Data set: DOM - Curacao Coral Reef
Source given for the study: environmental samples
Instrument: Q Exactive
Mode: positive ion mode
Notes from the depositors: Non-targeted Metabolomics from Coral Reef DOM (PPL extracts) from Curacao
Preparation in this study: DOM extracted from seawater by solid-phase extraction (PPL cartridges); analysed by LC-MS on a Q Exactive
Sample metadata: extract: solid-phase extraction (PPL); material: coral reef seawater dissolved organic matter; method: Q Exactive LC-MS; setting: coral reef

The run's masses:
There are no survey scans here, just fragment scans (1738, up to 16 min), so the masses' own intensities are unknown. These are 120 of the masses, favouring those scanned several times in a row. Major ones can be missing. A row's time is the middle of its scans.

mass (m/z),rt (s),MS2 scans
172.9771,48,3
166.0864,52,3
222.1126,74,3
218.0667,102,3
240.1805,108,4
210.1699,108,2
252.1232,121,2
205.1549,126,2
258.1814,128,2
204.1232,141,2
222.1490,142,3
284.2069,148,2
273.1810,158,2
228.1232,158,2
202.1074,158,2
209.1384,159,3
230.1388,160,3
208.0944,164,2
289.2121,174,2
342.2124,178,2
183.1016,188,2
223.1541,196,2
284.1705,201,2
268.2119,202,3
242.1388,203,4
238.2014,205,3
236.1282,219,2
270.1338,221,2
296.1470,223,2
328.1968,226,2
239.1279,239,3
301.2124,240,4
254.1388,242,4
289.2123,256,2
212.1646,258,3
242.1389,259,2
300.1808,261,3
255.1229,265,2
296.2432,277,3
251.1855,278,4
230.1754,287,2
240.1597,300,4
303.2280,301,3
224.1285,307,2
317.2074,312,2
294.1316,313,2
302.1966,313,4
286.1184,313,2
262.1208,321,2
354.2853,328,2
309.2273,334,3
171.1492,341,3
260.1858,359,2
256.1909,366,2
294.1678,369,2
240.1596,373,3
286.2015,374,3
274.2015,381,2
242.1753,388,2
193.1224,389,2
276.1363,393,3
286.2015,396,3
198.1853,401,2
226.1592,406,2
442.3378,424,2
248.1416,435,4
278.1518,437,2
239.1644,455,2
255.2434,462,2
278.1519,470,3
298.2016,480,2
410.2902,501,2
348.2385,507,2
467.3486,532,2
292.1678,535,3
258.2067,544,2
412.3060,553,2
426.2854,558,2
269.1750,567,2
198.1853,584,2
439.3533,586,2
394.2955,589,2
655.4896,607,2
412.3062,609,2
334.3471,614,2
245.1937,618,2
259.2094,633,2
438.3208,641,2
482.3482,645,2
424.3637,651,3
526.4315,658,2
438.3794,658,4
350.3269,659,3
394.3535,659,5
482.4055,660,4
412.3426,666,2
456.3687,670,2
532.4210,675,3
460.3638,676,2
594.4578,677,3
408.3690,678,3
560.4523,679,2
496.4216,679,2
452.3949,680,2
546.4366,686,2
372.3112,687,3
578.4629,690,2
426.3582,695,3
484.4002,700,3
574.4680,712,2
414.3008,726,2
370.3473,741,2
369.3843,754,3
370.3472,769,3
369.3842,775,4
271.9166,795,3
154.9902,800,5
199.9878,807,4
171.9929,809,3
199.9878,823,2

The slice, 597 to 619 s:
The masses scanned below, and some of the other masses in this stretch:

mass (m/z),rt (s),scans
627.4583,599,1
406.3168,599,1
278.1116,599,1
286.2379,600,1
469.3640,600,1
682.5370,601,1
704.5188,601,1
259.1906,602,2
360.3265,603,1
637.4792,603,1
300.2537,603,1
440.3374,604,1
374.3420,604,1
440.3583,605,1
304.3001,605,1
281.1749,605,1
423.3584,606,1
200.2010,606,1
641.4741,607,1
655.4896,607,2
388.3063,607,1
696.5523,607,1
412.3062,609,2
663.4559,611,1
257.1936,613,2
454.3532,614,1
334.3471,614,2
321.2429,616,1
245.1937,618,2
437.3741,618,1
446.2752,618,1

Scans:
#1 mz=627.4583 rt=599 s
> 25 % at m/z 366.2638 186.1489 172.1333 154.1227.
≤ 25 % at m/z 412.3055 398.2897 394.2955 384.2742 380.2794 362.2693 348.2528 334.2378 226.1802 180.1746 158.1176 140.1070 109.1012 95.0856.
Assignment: Best ion formula, uncertain: C34H63N2O8+. (p = 0.78).
Peak formulas, by exact mass:
- m/z 95.0856 C7H11+
- m/z 109.1012 C8H13+
- m/z 140.1070 C8H14NO+
- m/z 154.1227 C9H16NO+
- m/z 158.1176 C8H16NO2+
- m/z 172.1333 C9H18NO2+
- m/z 180.1746 C12H22N+
- m/z 186.1489 C10H20NO2+
- m/z 226.1802 C13H24NO2+
- m/z 334.2378 C20H32NO3+
- m/z 348.2528 C21H34NO3+
- m/z 362.2693 C22H36NO3+
- m/z 366.2638 C21H36NO4+
- m/z 380.2794 C22H38NO4+
- m/z 384.2742 C21H38NO5+
- m/z 394.2955 C23H40NO4+
- m/z 398.2897 C22H40NO5+
- m/z 412.3055 C23H42NO5+

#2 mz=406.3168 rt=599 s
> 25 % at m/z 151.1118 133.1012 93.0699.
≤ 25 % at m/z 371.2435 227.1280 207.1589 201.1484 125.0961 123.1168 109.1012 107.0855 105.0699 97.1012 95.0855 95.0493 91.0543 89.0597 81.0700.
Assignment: Candidate ion formulas, none certain: C21H44NO6+ 0.77. If right, neutral C21H40O6, [M+NH4]+. Assuming C21H44NO6+: peaks explained: 207.1589 C10H23O4+, 151.1118 C10H15O+, 133.1012 C10H13+, 125.0961 C8H13O+, 109.1012 C8H13+, 107.0855 C8H11+, 105.0699 C8H9+, 95.0855 C7H11+, 93.0699 C7H9+, 91.0543 C7H7+, 81.0700 C6H9+. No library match.

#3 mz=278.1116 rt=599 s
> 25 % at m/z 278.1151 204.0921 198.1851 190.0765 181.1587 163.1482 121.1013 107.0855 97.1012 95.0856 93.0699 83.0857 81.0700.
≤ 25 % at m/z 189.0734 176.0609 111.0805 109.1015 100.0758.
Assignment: Small ions: 111.0805 C7H11O+, 107.0855 C8H11+, 100.0758 C5H10NO+, 97.1012 C7H13+, 95.0856 C7H11+, 93.0699 C7H9+, 83.0857 C6H11+, 81.0700 C6H9+. No formula scored well. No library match.

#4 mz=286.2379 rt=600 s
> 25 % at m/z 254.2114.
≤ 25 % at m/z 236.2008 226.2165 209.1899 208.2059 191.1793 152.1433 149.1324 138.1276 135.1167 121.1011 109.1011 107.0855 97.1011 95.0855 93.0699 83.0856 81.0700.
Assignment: C16H32NO3+; most likely C16H31NO3 as [M+H]+. No structure assigned. (p = 0.99).
Peak formulas, by exact mass:
- m/z 81.0700 C6H9+
- m/z 83.0856 C6H11+
- m/z 93.0699 C7H9+
- m/z 95.0855 C7H11+
- m/z 97.1011 C7H13+
- m/z 107.0855 C8H11+
- m/z 109.1011 C8H13+
- m/z 135.1167 C10H15+
- m/z 138.1276 C9H16N+
- m/z 152.1433 C10H18N+
- m/z 191.1793 C14H23+
- m/z 208.2059 C14H26N+ (loss of C2H6O3)
- m/z 209.1899 C14H25O+ (loss of C2H7NO2)
- m/z 236.2008 C15H26NO+
- m/z 254.2114 C15H28NO2+ (loss of CH4O)

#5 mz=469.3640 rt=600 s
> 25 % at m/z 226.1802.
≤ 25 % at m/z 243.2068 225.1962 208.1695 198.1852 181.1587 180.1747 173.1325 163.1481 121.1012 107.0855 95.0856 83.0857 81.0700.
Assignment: The ion is C26H49N2O5+. (p = 0.99).
Peak formulas, by exact mass:
- m/z 163.1481 C12H19+
- m/z 180.1747 C12H22N+
- m/z 208.1695 C13H22NO+
- m/z 225.1962 C13H25N2O+
- m/z 226.1802 C13H24NO2+
- m/z 243.2068 C13H27N2O2+

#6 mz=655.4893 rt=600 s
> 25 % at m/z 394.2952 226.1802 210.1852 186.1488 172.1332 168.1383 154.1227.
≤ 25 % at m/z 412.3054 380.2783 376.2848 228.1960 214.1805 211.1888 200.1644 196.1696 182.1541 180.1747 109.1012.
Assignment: Small ions: 172.1332 C9H18NO2+, 168.1383 C10H18NO+, 154.1227 C9H16NO+, 109.1012 C8H13+. Candidate ion formulas, none certain: C36H67N2O8+ 0.38. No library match.

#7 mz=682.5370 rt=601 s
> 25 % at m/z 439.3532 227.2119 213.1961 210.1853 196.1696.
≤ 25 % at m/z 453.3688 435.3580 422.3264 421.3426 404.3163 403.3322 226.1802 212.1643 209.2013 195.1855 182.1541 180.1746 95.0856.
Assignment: Candidate ion formulas, none certain: C38H72N3O7+ 0.12. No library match.

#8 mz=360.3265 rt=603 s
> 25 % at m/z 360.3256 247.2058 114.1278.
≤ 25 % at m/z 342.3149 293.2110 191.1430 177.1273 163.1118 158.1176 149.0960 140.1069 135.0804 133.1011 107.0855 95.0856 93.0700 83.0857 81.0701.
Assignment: The ion is C24H42NO+. (p = 0.99).
Peak formulas, by exact mass:
- m/z 81.0701 C6H9+
- m/z 83.0857 C6H11+
- m/z 93.0700 C7H9+
- m/z 95.0856 C7H11+
- m/z 107.0855 C8H11+
- m/z 114.1278 C7H16N+
- m/z 133.1011 C10H13+
- m/z 135.0804 C9H11O+
- m/z 140.1069 C8H14NO+
- m/z 149.0960 C10H13O+
- m/z 163.1118 C11H15O+
- m/z 177.1273 C12H17O+
- m/z 191.1430 C13H19O+
- m/z 247.2058 C17H27O+
- m/z 342.3149 C24H40N+ (loss of H2O)
- m/z 360.3256 C24H42NO+ (precursor)

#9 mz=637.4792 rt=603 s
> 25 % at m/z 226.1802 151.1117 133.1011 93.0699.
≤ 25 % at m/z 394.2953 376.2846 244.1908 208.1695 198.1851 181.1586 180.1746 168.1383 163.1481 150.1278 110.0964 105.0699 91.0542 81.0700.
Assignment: Candidate ion formulas, none certain: C36H65N2O7+ 0.68. Assuming C36H65N2O7+: assigned product ions: 394.2953 C23H40NO4+, 244.1908 C13H26NO3+, 226.1802 C13H24NO2+, 208.1695 C13H22NO+, 180.1746 C12H22N+, 168.1383 C10H18NO+, 163.1481 C12H19+, 151.1117 C10H15O+, 150.1278 C10H16N+, 133.1011 C10H13+, 110.0964 C7H12N+, 93.0699 C7H9+. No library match.

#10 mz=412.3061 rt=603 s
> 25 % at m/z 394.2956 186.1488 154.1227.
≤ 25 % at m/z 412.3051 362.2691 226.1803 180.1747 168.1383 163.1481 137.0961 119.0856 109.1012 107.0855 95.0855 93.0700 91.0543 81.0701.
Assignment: The ion is C23H42NO5+. (p = 0.99).
Peak formulas, by exact mass:
- m/z 95.0855 C7H11+
- m/z 109.1012 C8H13+
- m/z 154.1227 C9H16NO+
- m/z 180.1747 C12H22N+
- m/z 186.1488 C10H20NO2+
- m/z 226.1803 C13H24NO2+
- m/z 362.2691 C22H36NO3+
- m/z 394.2956 C23H40NO4+ (loss of H2O)
- m/z 412.3051 C23H42NO5+ (precursor)

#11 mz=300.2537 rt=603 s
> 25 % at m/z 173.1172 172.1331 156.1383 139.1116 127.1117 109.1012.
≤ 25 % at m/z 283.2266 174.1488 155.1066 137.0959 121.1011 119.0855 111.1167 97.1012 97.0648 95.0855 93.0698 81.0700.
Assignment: The ion is C17H34NO3+. (p = 0.99).
Peak formulas, by exact mass:
- m/z 81.0700 C6H9+
- m/z 93.0698 C7H9+
- m/z 95.0855 C7H11+
- m/z 97.0648 C6H9O+
- m/z 97.1012 C7H13+
- m/z 109.1012 C8H13+
- m/z 111.1167 C8H15+
- m/z 119.0855 C9H11+
- m/z 127.1117 C8H15O+
- m/z 137.0959 C9H13O+
- m/z 139.1116 C9H15O+
- m/z 155.1066 C9H15O2+
- m/z 156.1383 C9H18NO+
- m/z 172.1331 C9H18NO2+
- m/z 173.1172 C9H17O3+
- m/z 174.1488 C9H20NO2+
- m/z 283.2266 C17H31O3+ (loss of NH3)

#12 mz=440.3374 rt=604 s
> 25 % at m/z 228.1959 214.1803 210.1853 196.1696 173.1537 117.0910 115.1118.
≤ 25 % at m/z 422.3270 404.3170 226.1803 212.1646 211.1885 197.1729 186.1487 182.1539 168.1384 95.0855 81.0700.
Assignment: Best ion formula, uncertain: C25H46NO5+. (p = 0.89).
Peak formulas, by exact mass:
- m/z 81.0700 C6H9+
- m/z 95.0855 C7H11+
- m/z 115.1118 C7H15O+
- m/z 117.0910 C6H13O2+
- m/z 168.1384 C10H18NO+
- m/z 173.1537 C10H21O2+
- m/z 182.1539 C11H20NO+
- m/z 186.1487 C10H20NO2+
- m/z 196.1696 C12H22NO+
- m/z 210.1853 C13H24NO+
- m/z 212.1646 C12H22NO2+
- m/z 214.1803 C12H24NO2+
- m/z 226.1803 C13H24NO2+
- m/z 228.1959 C13H26NO2+
- m/z 404.3170 C25H42NO3+ (loss of 2 H2O)
- m/z 422.3270 C25H44NO4+ (loss of H2O)

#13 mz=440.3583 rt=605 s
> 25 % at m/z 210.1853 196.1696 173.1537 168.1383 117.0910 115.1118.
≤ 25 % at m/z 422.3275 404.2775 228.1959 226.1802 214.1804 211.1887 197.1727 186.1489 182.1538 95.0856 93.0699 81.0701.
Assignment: The ion is C22H50NO7+. A better scan would help confirm this. (p = 0.96).
Peak formulas, by exact mass:
- m/z 81.0701 C6H9+
- m/z 93.0699 C7H9+
- m/z 95.0856 C7H11+
- m/z 115.1118 C7H15O+
- m/z 117.0910 C6H13O2+
- m/z 168.1383 C10H18NO+
- m/z 173.1537 C10H21O2+
- m/z 182.1538 C11H20NO+
- m/z 186.1489 C10H20NO2+
- m/z 196.1696 C12H22NO+
- m/z 210.1853 C13H24NO+
- m/z 214.1804 C12H24NO2+
- m/z 226.1802 C13H24NO2+
- m/z 228.1959 C13H26NO2+

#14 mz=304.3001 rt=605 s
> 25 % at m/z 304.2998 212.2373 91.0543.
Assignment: Benzododecinium, CCCCCCCCCCCC[N+](C)(C)Cc1ccccc1 or a close isomer (C21H38N, [M]+). (p = 0.97).
Peak formulas, by exact mass:
- m/z 91.0543 C7H7+
- m/z 212.2373 C14H30N+ (loss of C7H8)
- m/z 304.2998 C21H38N+ (precursor)

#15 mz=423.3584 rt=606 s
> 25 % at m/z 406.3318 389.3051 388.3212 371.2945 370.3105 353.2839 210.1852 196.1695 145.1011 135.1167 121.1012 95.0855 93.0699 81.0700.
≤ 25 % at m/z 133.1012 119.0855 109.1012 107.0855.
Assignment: Losses from the precursor: NH3 to 406.3318, H2O + NH3 to 388.3212. Candidate ion formulas, none certain: C25H47N2O3+ 0.97. If right, neutral C25H46N2O3, [M+H]+. Assuming C25H47N2O3+: assigned product ions: 406.3318 C25H44NO3+, 388.3212 C25H42NO2+, 370.3105 C25H40NO+, 210.1852 C13H24NO+, 196.1695 C12H22NO+, 145.1011 C11H13+, 135.1167 C10H15+, 133.1012 C10H13+, 119.0855 C9H11+, 109.1012 C8H13+, 107.0855 C8H11+, 95.0855 C7H11+, 93.0699 C7H9+, 81.0700 C6H9+. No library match.

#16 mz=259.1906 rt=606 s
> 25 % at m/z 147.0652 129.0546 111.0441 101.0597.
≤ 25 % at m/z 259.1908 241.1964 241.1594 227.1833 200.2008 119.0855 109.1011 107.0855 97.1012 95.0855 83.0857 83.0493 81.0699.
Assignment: C14H27O4+; most likely C14H26O4 as [M+H]+. No structure assigned. (p = 1.00).
Peak formulas, by exact mass:
- m/z 83.0493 C5H7O+
- m/z 95.0855 C7H11+
- m/z 101.0597 C5H9O2+
- m/z 111.0441 C6H7O2+
- m/z 129.0546 C6H9O3+
- m/z 147.0652 C6H11O4+
- m/z 259.1908 C14H27O4+ (precursor)

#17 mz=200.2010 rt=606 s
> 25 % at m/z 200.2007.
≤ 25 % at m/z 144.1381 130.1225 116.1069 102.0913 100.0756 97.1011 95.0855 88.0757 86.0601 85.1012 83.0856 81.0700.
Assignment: [M+H]+ of C12H25NO; probably Dodecanamide, CCCCCCCCCCCC(N)=O or a near isomer. (p = 0.82). Class: Fatty Acyls.
Peak formulas, by exact mass:
- m/z 83.0856 C6H11+
- m/z 88.0757 C4H10NO+
- m/z 95.0855 C7H11+
- m/z 100.0756 C5H10NO+
- m/z 102.0913 C5H12NO+ (loss of C7H14)
- m/z 116.1069 C6H14NO+ (loss of C6H12)
- m/z 130.1225 C7H16NO+ (loss of C5H10)
- m/z 200.2007 C12H26NO+ (precursor)

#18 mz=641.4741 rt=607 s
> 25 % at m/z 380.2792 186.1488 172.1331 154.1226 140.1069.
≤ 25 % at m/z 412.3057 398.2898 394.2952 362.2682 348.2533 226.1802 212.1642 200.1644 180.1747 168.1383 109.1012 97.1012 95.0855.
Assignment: Best ion formula, uncertain: C35H65N2O8+. (p = 0.84).
Peak formulas, by exact mass:
- m/z 95.0855 C7H11+
- m/z 97.1012 C7H13+
- m/z 109.1012 C8H13+
- m/z 140.1069 C8H14NO+
- m/z 154.1226 C9H16NO+
- m/z 168.1383 C10H18NO+
- m/z 172.1331 C9H18NO2+
- m/z 180.1747 C12H22N+
- m/z 186.1488 C10H20NO2+
- m/z 200.1644 C11H22NO2+
- m/z 212.1642 C12H22NO2+
- m/z 226.1802 C13H24NO2+
- m/z 348.2533 C21H34NO3+
- m/z 362.2682 C22H36NO3+
- m/z 380.2792 C22H38NO4+
- m/z 394.2952 C23H40NO4+
- m/z 398.2898 C22H40NO5+
- m/z 412.3057 C23H42NO5+

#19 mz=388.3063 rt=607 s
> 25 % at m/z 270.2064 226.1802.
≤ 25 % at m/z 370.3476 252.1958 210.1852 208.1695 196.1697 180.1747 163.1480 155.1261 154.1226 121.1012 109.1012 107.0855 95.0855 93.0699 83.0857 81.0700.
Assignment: Candidate ion formulas, none certain: C21H42NO5+ 0.75. Assuming C21H42NO5+: fragment formulas: 270.2064 C15H28NO3+, 226.1802 C13H24NO2+, 210.1852 C13H24NO+, 208.1695 C13H22NO+, 196.1697 C12H22NO+, 180.1747 C12H22N+, 163.1480 C12H19+, 154.1226 C9H16NO+, 109.1012 C8H13+, 107.0855 C8H11+, 95.0855 C7H11+, 93.0699 C7H9+, 83.0857 C6H11+, 81.0700 C6H9+. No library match.

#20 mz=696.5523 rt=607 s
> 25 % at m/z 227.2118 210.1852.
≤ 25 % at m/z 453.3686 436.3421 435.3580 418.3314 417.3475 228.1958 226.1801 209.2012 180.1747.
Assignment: Candidate ion formulas, none certain: C39H74N3O7+ 0.17. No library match.

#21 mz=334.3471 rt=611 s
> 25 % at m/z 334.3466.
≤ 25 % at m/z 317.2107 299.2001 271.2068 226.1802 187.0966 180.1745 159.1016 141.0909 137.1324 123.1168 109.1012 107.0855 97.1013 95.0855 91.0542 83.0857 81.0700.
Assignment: The ion is C23H44N+. (p = 0.93).
Peak formulas, by exact mass:
- m/z 81.0700 C6H9+
- m/z 91.0542 C7H7+
- m/z 95.0855 C7H11+
- m/z 109.1012 C8H13+
- m/z 123.1168 C9H15+
- m/z 334.3466 C23H44N+ (precursor)

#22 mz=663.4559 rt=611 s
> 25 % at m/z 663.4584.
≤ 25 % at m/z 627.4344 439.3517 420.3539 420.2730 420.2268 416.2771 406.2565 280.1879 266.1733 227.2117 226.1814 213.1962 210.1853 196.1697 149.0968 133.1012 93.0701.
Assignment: Best ion formula, uncertain: C35H64N2NaO8+. Another ion of the same compound would help confirm this. (p = 0.78).
Peak formulas, by exact mass:
- m/z 93.0701 C7H9+
- m/z 133.1012 C10H13+
- m/z 149.0968 C10H13O+
- m/z 196.1697 C12H22NO+
- m/z 210.1853 C13H24NO+
- m/z 213.1962 C12H25N2O+
- m/z 227.2117 C13H27N2O+
- m/z 266.1733 C13H25NNaO3+
- m/z 280.1879 C14H27NNaO3+
- m/z 406.2565 C21H37NNaO5+
- m/z 416.2771 C23H39NNaO4+
- m/z 663.4584 C35H64N2NaO8+ (precursor)

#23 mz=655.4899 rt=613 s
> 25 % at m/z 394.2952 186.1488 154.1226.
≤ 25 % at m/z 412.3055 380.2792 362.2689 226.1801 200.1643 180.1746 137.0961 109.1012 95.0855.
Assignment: Small ions: 154.1226 C9H16NO+, 109.1012 C8H13+. Candidate ion formulas, none certain: C36H67N2O8+ 0.33. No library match.

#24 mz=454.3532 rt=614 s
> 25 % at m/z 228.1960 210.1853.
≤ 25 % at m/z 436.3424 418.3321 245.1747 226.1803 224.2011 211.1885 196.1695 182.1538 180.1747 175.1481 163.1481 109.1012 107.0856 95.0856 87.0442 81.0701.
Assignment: The ion is C26H48NO5+. (p = 0.91).
Peak formulas, by exact mass:
- m/z 81.0701 C6H9+
- m/z 95.0856 C7H11+
- m/z 180.1747 C12H22N+
- m/z 196.1695 C12H22NO+
- m/z 210.1853 C13H24NO+
- m/z 226.1803 C13H24NO2+
- m/z 228.1960 C13H26NO2+
- m/z 418.3321 C26H44NO3+ (loss of 2 H2O)
- m/z 436.3424 C26H46NO4+ (loss of H2O)

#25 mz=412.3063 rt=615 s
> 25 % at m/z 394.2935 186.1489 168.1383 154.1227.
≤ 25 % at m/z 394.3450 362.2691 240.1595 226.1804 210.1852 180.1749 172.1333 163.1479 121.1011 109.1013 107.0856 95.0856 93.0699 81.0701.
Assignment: C23H42NO5+; most likely C23H41NO5 as [M+H]+. No structure assigned. (p = 0.94).
Peak formulas, by exact mass:
- m/z 81.0701 C6H9+
- m/z 93.0699 C7H9+
- m/z 95.0856 C7H11+
- m/z 107.0856 C8H11+
- m/z 109.1013 C8H13+
- m/z 154.1227 C9H16NO+
- m/z 163.1479 C12H19+
- m/z 168.1383 C10H18NO+
- m/z 172.1333 C9H18NO2+
- m/z 180.1749 C12H22N+
- m/z 186.1489 C10H20NO2+
- m/z 210.1852 C13H24NO+
- m/z 226.1804 C13H24NO2+
- m/z 240.1595 C13H22NO3+
- m/z 362.2691 C22H36NO3+

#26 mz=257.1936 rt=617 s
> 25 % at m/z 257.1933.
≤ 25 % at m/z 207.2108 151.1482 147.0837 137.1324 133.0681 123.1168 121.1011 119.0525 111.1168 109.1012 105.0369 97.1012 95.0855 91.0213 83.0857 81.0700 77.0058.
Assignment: The ion is C15H29OS+. (p = 0.95).
Peak formulas, by exact mass:
- m/z 77.0058 C2H5OS+
- m/z 81.0700 C6H9+
- m/z 83.0857 C6H11+
- m/z 91.0213 C3H7OS+
- m/z 95.0855 C7H11+
- m/z 97.1012 C7H13+
- m/z 105.0369 C4H9OS+
- m/z 109.1012 C8H13+
- m/z 111.1168 C8H15+
- m/z 119.0525 C5H11OS+
- m/z 123.1168 C9H15+
- m/z 133.0681 C6H13OS+
- m/z 137.1324 C10H17+
- m/z 147.0837 C7H15OS+
- m/z 151.1482 C11H19+
- m/z 207.2108 C15H27+ (loss of H2OS)
- m/z 257.1933 C15H29OS+ (precursor)

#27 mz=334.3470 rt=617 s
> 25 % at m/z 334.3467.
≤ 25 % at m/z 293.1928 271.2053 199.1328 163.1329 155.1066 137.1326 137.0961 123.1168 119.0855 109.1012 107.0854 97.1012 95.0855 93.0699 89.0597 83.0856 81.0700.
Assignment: The ion is C23H44N+. A better scan would help confirm this.

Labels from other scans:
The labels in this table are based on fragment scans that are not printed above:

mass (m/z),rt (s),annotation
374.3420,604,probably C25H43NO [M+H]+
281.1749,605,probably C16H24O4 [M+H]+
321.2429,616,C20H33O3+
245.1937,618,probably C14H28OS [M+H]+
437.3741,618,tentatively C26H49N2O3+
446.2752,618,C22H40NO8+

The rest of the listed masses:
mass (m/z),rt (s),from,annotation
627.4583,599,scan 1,tentatively C34H63N2O8+
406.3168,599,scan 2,no label
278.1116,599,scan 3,no label
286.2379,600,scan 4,probably C16H31NO3 [M+H]+
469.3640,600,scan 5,C26H49N2O5+
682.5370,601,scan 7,no label
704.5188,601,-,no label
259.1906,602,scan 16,probably C14H26O4 [M+H]+
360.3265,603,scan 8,C24H42NO+
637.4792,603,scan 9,no label
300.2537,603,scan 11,C17H34NO3+
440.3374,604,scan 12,tentatively C25H46NO5+
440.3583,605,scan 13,probably C22H50NO7+
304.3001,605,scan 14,"Benzododecinium or an isomer, C21H38N [M]+, usually a lab contaminant"
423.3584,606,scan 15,no label
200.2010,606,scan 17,"likely Dodecanamide or an isomer, C12H25NO [M+H]+, usually a lab contaminant"
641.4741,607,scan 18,tentatively C35H65N2O8+
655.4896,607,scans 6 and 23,no label
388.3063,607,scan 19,no label
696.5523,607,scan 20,no label
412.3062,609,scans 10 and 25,probably C23H41NO5 [M+H]+
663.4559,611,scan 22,tentatively C35H64N2NaO8+
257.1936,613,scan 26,C15H29OS+
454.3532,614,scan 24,C26H48NO5+
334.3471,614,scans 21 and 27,C23H44N+